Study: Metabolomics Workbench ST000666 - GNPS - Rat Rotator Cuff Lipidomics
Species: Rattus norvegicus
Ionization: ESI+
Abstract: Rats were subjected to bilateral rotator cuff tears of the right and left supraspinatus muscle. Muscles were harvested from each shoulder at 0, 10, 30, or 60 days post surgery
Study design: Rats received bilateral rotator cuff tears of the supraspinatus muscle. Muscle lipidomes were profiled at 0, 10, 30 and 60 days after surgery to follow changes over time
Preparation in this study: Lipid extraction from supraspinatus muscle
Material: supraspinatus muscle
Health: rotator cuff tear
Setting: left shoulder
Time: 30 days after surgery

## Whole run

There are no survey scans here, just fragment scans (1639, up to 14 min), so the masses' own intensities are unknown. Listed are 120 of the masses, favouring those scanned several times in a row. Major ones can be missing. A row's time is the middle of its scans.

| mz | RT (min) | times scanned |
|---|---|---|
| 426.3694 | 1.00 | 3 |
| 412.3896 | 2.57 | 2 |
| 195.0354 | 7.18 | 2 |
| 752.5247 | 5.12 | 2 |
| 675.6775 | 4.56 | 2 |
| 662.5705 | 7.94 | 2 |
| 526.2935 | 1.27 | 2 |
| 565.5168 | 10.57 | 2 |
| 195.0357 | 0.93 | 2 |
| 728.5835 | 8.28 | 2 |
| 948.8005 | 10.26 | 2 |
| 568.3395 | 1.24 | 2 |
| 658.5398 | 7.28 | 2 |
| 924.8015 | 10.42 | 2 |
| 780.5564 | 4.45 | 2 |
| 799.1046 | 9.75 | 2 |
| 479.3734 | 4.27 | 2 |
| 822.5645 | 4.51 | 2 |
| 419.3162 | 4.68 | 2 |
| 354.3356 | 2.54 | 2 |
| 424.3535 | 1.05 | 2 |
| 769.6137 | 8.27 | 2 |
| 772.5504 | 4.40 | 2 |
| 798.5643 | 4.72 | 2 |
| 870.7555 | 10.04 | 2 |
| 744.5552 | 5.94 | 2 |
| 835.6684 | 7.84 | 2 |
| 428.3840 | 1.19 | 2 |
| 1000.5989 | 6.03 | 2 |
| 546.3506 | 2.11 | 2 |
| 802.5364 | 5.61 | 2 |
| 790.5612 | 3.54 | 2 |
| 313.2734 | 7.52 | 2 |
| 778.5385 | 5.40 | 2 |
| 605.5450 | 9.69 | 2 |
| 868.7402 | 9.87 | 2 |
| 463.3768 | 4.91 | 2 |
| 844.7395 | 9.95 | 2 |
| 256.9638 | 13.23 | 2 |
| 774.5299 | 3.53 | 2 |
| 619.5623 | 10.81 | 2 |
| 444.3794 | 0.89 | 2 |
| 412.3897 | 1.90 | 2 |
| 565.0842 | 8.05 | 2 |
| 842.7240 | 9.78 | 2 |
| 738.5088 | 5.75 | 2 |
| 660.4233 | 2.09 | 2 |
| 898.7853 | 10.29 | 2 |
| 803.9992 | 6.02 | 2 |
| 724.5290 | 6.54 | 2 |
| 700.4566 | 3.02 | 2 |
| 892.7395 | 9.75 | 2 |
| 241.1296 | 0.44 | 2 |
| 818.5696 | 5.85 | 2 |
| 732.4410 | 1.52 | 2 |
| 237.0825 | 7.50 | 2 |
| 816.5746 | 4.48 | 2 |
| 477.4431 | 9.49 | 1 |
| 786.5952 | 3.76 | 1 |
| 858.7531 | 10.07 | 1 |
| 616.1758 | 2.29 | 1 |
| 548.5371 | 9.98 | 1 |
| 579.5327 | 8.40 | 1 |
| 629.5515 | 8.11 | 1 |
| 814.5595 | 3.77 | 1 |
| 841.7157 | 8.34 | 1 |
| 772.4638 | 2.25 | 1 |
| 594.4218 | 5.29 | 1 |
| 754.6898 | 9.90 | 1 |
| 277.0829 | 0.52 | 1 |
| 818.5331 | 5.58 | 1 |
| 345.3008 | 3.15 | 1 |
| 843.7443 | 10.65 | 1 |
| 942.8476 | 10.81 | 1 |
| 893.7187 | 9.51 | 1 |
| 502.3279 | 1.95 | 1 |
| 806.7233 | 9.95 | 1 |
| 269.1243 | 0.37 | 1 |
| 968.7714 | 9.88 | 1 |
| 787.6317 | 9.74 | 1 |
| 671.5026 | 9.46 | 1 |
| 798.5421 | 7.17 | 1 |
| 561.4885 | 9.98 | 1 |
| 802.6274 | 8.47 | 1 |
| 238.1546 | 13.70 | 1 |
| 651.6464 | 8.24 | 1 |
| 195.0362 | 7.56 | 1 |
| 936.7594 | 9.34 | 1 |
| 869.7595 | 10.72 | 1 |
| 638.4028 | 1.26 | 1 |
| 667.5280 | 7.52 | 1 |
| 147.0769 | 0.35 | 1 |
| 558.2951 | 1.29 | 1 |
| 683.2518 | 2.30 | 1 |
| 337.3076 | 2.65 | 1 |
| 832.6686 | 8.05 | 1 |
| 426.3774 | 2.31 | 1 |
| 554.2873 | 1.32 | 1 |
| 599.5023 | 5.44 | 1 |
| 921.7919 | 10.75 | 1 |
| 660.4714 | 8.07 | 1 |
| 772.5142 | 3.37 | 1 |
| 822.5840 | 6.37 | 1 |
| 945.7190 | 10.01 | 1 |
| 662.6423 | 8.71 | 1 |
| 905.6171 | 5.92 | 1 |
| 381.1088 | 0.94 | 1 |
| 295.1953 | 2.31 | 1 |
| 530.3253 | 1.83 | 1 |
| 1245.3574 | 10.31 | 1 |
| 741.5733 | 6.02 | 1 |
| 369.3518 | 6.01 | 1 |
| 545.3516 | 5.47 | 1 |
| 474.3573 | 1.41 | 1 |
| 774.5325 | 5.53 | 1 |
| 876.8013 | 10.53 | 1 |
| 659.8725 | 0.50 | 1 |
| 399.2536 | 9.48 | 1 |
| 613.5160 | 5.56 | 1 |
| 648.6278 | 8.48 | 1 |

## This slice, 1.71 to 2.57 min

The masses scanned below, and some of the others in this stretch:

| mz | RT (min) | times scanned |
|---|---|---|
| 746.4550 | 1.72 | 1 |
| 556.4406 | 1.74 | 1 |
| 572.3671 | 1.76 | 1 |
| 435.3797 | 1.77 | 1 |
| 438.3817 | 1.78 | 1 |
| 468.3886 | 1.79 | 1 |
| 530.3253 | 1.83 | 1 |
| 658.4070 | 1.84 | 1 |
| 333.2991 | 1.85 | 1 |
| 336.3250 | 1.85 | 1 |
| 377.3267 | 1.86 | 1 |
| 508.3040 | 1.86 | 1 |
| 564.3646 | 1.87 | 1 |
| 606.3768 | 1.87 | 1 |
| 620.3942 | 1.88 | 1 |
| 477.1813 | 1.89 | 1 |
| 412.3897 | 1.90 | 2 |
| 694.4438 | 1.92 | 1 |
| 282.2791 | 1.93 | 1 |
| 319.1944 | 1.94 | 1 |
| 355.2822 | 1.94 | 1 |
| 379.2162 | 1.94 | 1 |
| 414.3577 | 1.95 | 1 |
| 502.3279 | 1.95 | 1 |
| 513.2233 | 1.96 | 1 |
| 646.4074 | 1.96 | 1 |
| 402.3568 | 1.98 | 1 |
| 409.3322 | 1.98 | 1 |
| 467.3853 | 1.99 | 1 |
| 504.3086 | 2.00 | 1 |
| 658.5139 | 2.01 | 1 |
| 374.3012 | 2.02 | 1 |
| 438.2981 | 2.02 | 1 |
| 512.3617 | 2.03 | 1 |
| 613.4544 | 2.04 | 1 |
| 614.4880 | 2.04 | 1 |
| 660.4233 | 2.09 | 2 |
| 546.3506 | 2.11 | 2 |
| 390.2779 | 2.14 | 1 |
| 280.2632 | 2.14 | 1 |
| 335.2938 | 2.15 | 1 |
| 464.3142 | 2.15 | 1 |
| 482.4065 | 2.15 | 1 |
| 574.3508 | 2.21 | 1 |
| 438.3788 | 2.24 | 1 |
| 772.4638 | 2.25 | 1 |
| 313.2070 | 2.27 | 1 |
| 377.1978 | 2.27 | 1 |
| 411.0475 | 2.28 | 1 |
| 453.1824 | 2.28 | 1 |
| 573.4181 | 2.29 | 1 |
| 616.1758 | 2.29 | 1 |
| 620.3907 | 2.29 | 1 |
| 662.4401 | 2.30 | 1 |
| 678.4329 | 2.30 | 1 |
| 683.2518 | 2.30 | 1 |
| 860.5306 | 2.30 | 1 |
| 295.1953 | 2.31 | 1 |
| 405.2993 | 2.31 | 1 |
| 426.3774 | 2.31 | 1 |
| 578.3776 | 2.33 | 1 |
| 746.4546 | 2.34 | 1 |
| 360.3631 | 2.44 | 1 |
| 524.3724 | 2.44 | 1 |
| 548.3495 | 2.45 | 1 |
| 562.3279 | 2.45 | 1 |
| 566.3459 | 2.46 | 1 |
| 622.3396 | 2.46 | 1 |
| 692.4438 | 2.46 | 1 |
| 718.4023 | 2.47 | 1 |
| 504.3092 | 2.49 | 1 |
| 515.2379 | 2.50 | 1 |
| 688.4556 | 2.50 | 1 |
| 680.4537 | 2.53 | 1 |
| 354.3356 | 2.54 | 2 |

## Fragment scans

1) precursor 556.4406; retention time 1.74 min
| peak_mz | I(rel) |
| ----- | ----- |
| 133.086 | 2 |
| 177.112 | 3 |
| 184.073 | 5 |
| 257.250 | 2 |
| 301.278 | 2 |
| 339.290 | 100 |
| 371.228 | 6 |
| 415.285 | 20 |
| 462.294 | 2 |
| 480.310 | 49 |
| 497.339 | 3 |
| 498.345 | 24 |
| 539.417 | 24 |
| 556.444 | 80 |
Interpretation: Ion formula C28H62NO9+; adduct and structure open. This scan alone may not settle the call. Much of the strong signal is not assigned to this ion.

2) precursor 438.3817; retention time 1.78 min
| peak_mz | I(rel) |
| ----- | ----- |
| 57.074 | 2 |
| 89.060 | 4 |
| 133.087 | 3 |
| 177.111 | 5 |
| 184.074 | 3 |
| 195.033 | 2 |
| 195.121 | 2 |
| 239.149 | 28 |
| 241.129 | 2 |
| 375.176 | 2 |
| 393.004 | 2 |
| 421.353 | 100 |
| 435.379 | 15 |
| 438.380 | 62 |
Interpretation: Ion formula probably C23H52NO6+. This scan alone may not settle the call.
Peaks:
m/z 438.380 precursor
m/z 421.353 C23H49O6+ (NH3 lost)
m/z 239.149 C10H23O6+
Possible structures for C23H48O6 [M+NH4]+ (probability):
2-[2-[2-[2-(2-tridecoxyethoxy)ethoxy]ethoxy]ethoxy]ethanol, CCCCCCCCCCCCCOCCOCCOCCOCCOCCO, p=0.19
none of these, p=0.81

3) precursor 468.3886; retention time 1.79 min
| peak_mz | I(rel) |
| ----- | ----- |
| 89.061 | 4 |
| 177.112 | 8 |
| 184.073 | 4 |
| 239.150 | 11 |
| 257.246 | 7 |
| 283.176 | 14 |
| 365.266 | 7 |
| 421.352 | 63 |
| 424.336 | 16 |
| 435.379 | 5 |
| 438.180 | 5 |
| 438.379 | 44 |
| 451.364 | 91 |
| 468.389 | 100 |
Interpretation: [M+NH4]+ of C24H50O7; a weak lead is Hexaethylene glycol monododecyl ether, CCCCCCCCCCCCOCCOCCOCCOCCOCCOCCO or something close to it. Likely class: Organooxygen compounds.
Peaks:
m/z 468.389 precursor
m/z 451.364 C24H51O7+ (NH3 lost)
m/z 421.352 C23H49O6+ (CH5NO lost)
m/z 283.176 C12H27O7+

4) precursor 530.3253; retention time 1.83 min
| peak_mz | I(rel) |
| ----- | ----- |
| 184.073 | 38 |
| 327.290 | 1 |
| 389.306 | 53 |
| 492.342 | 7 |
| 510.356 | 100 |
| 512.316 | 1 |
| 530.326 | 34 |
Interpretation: Ion formula probably C27H49NO7P+.

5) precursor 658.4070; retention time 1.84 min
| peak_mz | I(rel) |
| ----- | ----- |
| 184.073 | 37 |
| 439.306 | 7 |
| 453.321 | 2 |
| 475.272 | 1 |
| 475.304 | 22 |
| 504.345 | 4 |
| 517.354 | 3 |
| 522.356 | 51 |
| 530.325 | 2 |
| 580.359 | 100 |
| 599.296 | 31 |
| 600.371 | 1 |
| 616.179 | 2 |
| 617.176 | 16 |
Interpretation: Tentative formulas, best first: C34H61NO9P+ 0.19. Precursor loses C6H6 to 580.359.

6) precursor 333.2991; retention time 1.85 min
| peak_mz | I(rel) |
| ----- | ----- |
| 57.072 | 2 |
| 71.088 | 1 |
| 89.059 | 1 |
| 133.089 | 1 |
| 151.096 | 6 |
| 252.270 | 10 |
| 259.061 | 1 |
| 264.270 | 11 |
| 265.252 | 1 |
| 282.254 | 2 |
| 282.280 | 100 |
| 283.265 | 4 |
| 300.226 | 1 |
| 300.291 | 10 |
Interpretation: Ion formula C19H41O4+; adduct and structure open. This scan alone may not settle the call. Much of the strong signal is not assigned to this ion.

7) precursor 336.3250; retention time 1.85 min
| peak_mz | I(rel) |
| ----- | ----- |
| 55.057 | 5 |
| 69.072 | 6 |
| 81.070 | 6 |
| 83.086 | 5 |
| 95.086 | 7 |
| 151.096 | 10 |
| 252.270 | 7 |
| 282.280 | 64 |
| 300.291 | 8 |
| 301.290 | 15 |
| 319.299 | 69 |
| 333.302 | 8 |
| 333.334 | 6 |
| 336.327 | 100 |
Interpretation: Ion formula probably C22H42NO+.
Peaks:
m/z 336.327 precursor
m/z 319.299 C22H39O+ (NH3 lost)
m/z 301.290 C22H37+ (H2O + NH3 lost)
m/z 282.280 C18H36NO+ (C4H6 lost)
m/z 252.270 C17H34N+ (C5H8O lost)
m/z 95.086 C7H11+
m/z 83.086 C6H11+
m/z 81.070 C6H9+

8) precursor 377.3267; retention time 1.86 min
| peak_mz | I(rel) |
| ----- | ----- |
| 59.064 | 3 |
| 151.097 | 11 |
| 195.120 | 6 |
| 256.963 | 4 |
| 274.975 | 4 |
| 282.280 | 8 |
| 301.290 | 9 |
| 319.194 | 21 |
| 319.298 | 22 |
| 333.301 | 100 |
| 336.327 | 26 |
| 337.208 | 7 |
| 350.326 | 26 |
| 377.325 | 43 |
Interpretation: Ion formula probably C21H45O5+. May be an in-source fragment.
Peaks:
m/z 377.325 precursor
m/z 333.301 C19H41O4+ (C2H4O lost)
m/z 151.097 C6H15O4+

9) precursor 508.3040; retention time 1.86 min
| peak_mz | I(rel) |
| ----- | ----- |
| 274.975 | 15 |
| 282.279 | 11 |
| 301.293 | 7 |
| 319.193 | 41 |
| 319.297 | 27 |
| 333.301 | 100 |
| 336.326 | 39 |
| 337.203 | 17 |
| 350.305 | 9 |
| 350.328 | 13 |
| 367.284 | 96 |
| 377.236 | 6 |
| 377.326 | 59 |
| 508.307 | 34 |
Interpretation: Ion formula probably C24H47NO8P+. Likely class: Glycerophospholipids.
Peaks:
m/z 508.307 precursor
m/z 377.326 C21H45O5+
m/z 367.284 C22H39O4+
m/z 350.305 C22H40NO2+
m/z 336.326 C22H42NO+
m/z 333.301 C19H41O4+
m/z 282.279 C18H36NO+

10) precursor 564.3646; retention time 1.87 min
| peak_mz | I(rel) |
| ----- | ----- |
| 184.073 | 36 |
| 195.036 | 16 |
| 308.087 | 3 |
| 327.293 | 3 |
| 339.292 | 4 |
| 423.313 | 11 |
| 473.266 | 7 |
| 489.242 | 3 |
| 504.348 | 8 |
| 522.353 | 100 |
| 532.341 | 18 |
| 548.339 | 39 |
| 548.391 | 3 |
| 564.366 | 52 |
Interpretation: C28H55NO8P+; most likely C28H54NO8P as [M+H]+. No structure assigned. Likely class: Glycerophospholipids.
Peaks:
m/z 564.366 precursor
m/z 532.341 C27H51NO7P+ (CH4O lost)
m/z 522.353 C26H53NO7P+ (C2H2O lost)

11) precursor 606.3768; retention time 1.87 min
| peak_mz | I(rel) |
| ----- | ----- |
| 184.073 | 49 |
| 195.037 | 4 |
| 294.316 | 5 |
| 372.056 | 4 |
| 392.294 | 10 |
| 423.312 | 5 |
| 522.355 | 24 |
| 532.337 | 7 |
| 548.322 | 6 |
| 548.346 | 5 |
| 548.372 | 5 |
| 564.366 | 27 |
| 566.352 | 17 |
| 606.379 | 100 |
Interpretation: Ion formula probably C30H57NO9P+.
Peaks:
m/z 606.379 precursor
m/z 564.366 C28H55NO8P+ (C2H2O lost)
m/z 548.372 C28H55NO7P+ (C2H2O2 lost)
m/z 532.337 C27H51NO7P+ (C3H6O2 lost)
m/z 522.355 C26H53NO7P+ (C4H4O2 lost)
m/z 423.312 C25H43O5+
m/z 294.316 C20H40N+

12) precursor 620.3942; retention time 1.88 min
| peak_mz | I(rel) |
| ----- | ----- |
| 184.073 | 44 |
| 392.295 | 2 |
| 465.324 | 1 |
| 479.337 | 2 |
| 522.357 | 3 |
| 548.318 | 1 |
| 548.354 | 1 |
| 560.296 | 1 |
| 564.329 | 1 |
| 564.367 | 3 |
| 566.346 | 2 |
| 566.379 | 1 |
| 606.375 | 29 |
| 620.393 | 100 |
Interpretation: Ion formula probably C31H59NO9P+.
Peaks:
m/z 620.393 precursor
m/z 606.375 C30H57NO9P+ (CH2 lost)
m/z 566.346 C27H53NO9P+ (C4H6 lost)
m/z 564.367 C28H55NO8P+ (C3H4O lost)
m/z 522.357 C26H53NO7P+ (C5H6O2 lost)
m/z 479.337 C28H47O6+
m/z 392.295 C20H43NO4P+

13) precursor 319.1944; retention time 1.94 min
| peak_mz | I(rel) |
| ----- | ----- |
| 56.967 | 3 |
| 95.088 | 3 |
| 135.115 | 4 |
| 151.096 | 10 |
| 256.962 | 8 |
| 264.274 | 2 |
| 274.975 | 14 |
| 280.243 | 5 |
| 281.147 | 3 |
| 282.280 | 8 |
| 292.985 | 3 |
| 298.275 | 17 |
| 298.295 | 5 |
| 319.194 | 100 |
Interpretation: No confident match or formula.

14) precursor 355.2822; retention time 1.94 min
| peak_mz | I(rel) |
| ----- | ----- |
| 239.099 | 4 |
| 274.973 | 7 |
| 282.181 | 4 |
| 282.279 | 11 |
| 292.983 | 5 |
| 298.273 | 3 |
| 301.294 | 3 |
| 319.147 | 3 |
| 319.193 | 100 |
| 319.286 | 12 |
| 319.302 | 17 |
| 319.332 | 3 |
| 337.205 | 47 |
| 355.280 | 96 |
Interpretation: Ion formula probably C19H40NaO4+. This ion alone may not settle the call. Much of the strong signal is not assigned to this ion.

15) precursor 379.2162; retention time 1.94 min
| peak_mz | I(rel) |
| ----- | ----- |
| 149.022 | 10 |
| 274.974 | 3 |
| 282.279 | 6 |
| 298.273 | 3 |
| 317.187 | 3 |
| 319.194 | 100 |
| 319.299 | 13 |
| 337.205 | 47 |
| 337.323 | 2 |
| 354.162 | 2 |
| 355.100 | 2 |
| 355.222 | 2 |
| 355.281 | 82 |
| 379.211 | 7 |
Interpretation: Precursor loses C2H2O to 337.205, C2H4O2 to 319.194.

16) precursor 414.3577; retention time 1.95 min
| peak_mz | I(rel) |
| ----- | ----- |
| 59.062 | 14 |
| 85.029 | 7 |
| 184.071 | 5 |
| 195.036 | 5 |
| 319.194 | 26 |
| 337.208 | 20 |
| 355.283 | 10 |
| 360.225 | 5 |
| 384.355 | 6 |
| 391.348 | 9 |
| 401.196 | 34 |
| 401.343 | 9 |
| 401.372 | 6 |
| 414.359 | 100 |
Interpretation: Ion formula probably C24H48NO4+.

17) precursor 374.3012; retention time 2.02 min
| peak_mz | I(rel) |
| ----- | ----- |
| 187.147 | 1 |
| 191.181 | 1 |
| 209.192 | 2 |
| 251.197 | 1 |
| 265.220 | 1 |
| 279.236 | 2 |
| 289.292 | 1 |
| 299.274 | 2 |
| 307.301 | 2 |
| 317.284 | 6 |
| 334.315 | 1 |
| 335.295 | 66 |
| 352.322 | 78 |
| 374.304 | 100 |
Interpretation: Ion formula probably C22H41NNaO2+. This ion alone may not settle the call.

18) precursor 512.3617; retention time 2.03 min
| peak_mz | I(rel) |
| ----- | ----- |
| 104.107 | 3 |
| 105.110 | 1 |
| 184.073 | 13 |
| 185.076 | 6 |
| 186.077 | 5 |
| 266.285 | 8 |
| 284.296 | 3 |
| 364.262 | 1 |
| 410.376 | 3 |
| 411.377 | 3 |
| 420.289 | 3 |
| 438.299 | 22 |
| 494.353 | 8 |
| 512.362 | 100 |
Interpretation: Precursor loses H2O to 494.353. Small ions: 104.107 C5H14NO+.

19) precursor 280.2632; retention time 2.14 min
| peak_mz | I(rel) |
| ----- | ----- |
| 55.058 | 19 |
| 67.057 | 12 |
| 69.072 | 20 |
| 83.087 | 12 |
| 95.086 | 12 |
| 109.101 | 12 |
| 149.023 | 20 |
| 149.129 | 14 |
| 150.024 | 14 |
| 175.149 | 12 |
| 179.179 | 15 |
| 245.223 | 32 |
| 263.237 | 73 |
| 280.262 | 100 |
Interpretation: A weak lead: FA 18:2 amide, C18H33NO, [M+H]+.

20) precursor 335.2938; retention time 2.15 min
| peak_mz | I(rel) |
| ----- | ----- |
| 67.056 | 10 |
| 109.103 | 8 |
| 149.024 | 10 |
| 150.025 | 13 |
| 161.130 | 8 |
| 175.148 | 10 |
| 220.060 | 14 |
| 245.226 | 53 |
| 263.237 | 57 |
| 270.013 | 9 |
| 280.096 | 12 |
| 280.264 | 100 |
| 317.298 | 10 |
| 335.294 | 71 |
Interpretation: Ion formula probably C22H39O2+.

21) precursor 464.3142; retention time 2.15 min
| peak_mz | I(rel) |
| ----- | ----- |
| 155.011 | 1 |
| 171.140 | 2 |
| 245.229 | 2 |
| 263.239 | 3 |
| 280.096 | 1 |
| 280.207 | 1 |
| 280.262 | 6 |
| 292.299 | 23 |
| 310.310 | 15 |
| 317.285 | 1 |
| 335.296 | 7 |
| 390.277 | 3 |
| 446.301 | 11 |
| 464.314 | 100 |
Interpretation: Lipid LPE O-18:2 (C23H46NO6P, [M+H]+); chains and positions are not fixed.
Peaks:
m/z 464.314 precursor
m/z 446.301 C23H45NO5P+ (H2O lost)
m/z 390.277 C20H41NO4P+ (C3H6O2 lost)
m/z 335.296 C22H39O2+
m/z 310.310 C20H40NO+
m/z 292.299 C20H38N+
m/z 155.011 C3H8O5P+

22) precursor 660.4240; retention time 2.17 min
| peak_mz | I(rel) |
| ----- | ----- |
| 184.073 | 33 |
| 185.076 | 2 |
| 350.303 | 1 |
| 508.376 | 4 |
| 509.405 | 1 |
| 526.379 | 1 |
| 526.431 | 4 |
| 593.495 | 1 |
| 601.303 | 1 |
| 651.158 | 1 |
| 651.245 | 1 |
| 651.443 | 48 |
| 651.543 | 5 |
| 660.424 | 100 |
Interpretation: Ion formula probably C34H63NO9P+.

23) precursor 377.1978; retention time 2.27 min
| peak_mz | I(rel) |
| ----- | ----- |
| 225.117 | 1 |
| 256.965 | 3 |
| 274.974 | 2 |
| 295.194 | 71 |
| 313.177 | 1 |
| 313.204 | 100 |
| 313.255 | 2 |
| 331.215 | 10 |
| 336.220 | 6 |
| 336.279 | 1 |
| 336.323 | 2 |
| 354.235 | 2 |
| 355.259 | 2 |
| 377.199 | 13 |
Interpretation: Tentative formulas, best first: C22H25N4O2+ 0.15; C20H30N2O3P+ 0.13.

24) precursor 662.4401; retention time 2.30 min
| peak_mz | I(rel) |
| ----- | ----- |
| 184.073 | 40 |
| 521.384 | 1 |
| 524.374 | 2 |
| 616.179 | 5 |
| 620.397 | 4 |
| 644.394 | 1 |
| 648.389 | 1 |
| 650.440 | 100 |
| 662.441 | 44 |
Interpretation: A weak lead: PS O-28:2, C34H64NO9P, [M+H]+.

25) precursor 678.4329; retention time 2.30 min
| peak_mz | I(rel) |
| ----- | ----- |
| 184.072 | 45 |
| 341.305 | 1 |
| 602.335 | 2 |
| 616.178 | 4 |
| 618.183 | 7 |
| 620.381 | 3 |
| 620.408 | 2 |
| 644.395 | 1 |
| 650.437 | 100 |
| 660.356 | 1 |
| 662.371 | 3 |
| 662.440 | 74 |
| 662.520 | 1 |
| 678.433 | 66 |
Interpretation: Tentative formulas, best first: C34H65NO10P+ 0.26; C36H60N3O9+ 0.10. Precursor loses CO to 650.437.

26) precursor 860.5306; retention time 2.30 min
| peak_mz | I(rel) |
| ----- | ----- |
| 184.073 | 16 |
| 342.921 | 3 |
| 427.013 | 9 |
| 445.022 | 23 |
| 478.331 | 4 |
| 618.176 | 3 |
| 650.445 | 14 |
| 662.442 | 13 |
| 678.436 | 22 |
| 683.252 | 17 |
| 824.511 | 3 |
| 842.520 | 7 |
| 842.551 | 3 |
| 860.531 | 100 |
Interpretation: Precursor loses H2O to 842.520, 2 H2O to 824.511.

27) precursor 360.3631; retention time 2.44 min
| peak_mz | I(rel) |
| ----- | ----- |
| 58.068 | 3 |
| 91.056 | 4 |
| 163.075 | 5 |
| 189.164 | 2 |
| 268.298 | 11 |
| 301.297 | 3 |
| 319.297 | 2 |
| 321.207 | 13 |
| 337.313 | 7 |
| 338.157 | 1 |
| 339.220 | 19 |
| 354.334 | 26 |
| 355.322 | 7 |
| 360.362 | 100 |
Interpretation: Ion formula probably C25H46N+.

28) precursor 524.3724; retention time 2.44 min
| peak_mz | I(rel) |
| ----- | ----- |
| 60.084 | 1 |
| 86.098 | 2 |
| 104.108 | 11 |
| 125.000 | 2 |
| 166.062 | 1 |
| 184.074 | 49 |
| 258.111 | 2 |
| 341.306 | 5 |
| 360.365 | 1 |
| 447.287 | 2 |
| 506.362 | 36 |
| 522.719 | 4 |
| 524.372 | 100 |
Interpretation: Level 3: LPC 18:0 | C26H54NO7P | [M+H]+. Branching and the place of the chain on the backbone are not determined.
Peaks:
m/z 524.372 precursor
m/z 506.362 C26H53NO6P+ (H2O lost)
m/z 447.287 C23H44O6P+
m/z 341.306 C21H41O3+
m/z 258.111 C8H21NO6P+

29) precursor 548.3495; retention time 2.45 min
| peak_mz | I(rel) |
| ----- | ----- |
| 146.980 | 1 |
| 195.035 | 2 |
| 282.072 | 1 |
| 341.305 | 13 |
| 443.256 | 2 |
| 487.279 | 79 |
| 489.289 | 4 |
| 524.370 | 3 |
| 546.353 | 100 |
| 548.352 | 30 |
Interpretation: Ion formula probably C26H54NNaO7P+. What was isolated is the M+2 isotope of that ion.

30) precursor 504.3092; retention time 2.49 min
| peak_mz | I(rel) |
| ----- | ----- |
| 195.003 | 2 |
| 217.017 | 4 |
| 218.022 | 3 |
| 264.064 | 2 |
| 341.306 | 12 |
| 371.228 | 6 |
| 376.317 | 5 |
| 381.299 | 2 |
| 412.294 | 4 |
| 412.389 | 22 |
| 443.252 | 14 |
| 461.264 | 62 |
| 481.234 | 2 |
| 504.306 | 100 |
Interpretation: Ion formula C23H48NNaO7P+; adduct and structure open. Likely class: Glycerophospholipids.
Peaks:
m/z 504.306 precursor
m/z 461.264 C21H43NaO7P+ (C2H5N lost)
m/z 443.252 C21H41NaO6P+ (C2H7NO lost)
m/z 412.294 C21H44NNaO3P+ (C2H4O4 lost)
m/z 376.317 C22H43NNaO2+
m/z 341.306 C21H41O3+

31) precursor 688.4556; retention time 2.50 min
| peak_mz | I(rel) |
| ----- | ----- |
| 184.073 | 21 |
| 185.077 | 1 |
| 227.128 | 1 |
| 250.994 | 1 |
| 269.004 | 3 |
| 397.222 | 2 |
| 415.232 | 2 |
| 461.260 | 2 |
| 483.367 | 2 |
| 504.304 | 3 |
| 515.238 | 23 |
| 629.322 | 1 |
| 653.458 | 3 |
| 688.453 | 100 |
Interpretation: Ion formula probably C36H67NO9P+.

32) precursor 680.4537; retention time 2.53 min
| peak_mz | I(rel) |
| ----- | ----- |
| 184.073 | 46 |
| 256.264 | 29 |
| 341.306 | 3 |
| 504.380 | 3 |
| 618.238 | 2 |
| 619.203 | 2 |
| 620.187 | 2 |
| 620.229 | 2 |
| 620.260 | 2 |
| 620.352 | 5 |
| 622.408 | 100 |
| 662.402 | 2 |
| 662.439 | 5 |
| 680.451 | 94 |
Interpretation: Tentative formulas, best first: C41H62NO7+ 0.25.

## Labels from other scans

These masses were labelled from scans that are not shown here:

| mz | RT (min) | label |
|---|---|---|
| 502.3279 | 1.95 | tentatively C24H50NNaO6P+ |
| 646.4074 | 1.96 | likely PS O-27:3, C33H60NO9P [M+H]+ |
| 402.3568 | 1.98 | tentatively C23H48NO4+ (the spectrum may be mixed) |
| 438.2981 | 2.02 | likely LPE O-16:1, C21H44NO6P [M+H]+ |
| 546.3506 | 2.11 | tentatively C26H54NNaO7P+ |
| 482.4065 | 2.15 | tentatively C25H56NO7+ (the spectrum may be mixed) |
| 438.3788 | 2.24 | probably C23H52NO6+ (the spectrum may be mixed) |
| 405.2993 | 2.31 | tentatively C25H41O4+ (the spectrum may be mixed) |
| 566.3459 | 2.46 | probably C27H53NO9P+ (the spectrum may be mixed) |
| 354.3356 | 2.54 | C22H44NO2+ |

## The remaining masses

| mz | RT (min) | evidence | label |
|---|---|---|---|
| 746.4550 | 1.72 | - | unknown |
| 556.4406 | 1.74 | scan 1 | probably C28H62NO9+ (the spectrum may be mixed) |
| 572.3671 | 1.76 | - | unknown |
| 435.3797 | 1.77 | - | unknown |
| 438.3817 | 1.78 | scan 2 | tentatively C23H52NO6+ |
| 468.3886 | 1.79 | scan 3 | tentatively Hexaethylene glycol monododecyl ether or an isomer, C24H50O7 [M+NH4]+, usually a lab contaminant |
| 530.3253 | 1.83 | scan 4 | tentatively C27H49NO7P+ |
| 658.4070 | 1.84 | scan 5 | unknown |
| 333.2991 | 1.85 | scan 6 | probably C19H41O4+ (the spectrum may be mixed) |
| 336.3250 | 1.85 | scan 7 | tentatively C22H42NO+ |
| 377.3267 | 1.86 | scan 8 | tentatively C21H45O5+ |
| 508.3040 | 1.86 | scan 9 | tentatively C24H47NO8P+ |
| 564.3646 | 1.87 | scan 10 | probably C28H54NO8P [M+H]+ |
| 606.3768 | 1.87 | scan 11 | tentatively C30H57NO9P+ |
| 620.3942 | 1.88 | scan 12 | tentatively C31H59NO9P+ |
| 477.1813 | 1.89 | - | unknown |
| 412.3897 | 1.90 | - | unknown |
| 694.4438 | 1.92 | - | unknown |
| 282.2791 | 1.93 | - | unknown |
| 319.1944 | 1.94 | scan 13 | unknown |
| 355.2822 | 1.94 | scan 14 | tentatively C19H40NaO4+ (the spectrum may be mixed) |
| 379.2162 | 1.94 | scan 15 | unknown |
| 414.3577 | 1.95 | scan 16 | tentatively C24H48NO4+ |
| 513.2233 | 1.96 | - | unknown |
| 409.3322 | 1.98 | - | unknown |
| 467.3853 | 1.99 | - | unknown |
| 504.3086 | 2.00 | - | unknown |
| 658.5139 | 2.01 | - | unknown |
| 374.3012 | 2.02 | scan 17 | tentatively C22H41NNaO2+ |
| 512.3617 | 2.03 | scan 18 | unknown |
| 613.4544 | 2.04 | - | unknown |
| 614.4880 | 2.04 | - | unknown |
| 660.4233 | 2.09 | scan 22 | tentatively C34H63NO9P+ |
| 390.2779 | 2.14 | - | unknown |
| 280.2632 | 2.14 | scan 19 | tentatively FA 18:2 amide, C18H33NO [M+H]+ |
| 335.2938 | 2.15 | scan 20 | tentatively C22H39O2+ |
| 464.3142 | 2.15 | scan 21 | LPE O-18:2, C23H46NO6P [M+H]+ |
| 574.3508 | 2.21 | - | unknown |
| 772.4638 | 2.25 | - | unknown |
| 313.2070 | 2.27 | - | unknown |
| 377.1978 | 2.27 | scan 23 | unknown |
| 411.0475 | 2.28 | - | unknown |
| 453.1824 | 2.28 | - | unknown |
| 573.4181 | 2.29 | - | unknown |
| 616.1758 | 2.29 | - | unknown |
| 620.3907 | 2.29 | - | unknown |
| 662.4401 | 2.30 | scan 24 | tentatively PS O-28:2, C34H64NO9P [M+H]+ |
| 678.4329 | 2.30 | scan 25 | unknown |
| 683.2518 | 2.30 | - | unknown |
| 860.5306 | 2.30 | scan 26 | unknown |
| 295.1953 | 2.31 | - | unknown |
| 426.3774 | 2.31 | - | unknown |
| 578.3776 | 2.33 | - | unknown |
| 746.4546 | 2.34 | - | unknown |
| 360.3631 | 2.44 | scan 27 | tentatively C25H46N+ |
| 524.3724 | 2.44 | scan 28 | LPC 18:0, C26H54NO7P [M+H]+ |
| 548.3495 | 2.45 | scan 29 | perhaps an isotope peak of C26H54NNaO7P+ |
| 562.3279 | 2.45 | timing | probably [M+K]+ of the molecule that gives 524.3724 (LPC 18:0) |
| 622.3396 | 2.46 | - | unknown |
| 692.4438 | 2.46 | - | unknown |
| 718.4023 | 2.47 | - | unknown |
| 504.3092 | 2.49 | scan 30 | C23H48NNaO7P+ |
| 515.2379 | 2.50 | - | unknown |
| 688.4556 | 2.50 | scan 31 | tentatively C36H67NO9P+ |
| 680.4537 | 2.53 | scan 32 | unknown |

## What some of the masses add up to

- At 2.44 min, 2 masses probably come from one molecule, LPC 18:0 (C26H54NO7P): 524.3724 [M+H]+ and 562.3279 [M+K]+.